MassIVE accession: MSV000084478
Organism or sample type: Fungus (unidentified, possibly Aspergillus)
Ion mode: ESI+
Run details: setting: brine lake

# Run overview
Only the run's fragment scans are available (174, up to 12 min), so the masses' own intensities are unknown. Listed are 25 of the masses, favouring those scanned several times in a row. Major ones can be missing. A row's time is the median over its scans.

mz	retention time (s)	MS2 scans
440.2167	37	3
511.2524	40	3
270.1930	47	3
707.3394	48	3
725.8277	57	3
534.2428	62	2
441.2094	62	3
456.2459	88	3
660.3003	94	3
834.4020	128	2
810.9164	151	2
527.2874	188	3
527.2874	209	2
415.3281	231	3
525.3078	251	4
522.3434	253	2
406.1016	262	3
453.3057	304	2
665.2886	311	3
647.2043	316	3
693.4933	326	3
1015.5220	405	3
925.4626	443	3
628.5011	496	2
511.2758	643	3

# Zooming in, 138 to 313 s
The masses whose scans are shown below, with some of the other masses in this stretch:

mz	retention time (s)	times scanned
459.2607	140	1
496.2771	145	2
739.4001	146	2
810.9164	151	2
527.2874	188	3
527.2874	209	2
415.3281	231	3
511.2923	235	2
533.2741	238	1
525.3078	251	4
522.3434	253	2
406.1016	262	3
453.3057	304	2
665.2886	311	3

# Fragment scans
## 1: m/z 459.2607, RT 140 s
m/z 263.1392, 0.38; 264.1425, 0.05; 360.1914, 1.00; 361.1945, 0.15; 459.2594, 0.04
C24H35N4O5+; most likely C24H34N4O5 as [M+H]+. No structure assigned. Confidence 0.93. Likely class: Polypeptides.
Ranked candidates for C24H34N4O5 [M+H]+:
CC(C)C(N)C(=O)N1CCCC1C(=O)N1CCCC1C(=O)NC(Cc1ccccc1)C(=O)O (in silico), p=0.23
none of these, p=0.77

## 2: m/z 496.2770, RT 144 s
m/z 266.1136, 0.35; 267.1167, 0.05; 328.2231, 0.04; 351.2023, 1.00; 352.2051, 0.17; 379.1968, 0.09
C23H38N5O7+; most likely C23H37N5O7 as [M+H]+. No structure assigned. Confidence 0.93. Likely class: Polypeptides.
Ranked candidates for C23H37N5O7 [M+H]+:
CCC(C)C(NC(=O)C1CCCN1C(=O)CNC(=O)C1CCC(=O)N1)C(=O)NC(C(=O)O)C(C)C (in silico), p=0.15
CC(C)CC(NC(=O)C1CCCN1C(=O)CNC(=O)C1CCC(=O)N1)C(=O)NC(C(=O)O)C(C)C (in silico), p=0.04
none of these, p=0.81

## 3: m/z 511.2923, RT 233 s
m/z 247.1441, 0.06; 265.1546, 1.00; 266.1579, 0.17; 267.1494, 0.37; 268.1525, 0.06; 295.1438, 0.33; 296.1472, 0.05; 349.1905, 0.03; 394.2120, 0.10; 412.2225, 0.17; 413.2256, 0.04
C28H39N4O5+; most likely C28H38N4O5 as [M+H]+. No structure assigned. Confidence 0.99. Likely class: Polypeptides.
Ranked candidates for C28H38N4O5 [M+H]+:
CC(C)C(N)C(=O)NC(Cc1ccccc1)C(=O)NC(Cc1ccccc1)C(=O)NC(C(=O)O)C(C)C (in silico), p=0.22
none of these, p=0.78

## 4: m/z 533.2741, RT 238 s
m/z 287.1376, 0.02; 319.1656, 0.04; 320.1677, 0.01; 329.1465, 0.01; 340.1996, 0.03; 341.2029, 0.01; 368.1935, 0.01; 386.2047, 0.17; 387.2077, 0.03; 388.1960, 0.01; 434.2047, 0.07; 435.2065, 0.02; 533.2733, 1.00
Appears at about the same time as scan 3, and the two masses fit one molecule, C28H38N4O5, as [M+H]+ there and [M+Na]+ here. So this ion is probably C28H38N4NaO5+.

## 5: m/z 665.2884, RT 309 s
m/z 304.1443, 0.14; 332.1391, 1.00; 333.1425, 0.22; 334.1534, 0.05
The ion is C40H37N6O4+. Confidence 0.99. Likely class: Indoles and derivatives.

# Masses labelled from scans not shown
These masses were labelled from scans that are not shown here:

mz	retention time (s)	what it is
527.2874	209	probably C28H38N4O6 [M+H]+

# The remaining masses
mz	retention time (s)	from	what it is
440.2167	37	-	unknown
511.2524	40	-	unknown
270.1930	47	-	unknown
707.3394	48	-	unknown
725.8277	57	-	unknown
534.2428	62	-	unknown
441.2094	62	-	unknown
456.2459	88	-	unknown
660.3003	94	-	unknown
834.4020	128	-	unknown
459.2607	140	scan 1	probably C24H34N4O5 [M+H]+
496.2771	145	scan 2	probably C23H37N5O7 [M+H]+
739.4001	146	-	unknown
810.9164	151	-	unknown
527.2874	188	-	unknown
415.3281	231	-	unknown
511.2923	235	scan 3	probably C28H38N4O5 [M+H]+
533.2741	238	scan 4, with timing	probably [M+Na]+ of the molecule that gives 511.2923 (C28H38N4O5)
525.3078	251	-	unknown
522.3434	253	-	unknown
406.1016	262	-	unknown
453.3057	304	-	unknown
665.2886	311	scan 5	C40H37N6O4+
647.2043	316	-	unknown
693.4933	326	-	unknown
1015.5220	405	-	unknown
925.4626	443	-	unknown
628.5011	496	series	probably a PEG-type polymer or detergent, in a series 44.026 Da apart in neutral mass
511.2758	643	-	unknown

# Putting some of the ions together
- At 235 s, 2 masses probably come from one molecule, C28H38N4O5: 511.2923 [M+H]+ and 533.2741 [M+Na]+.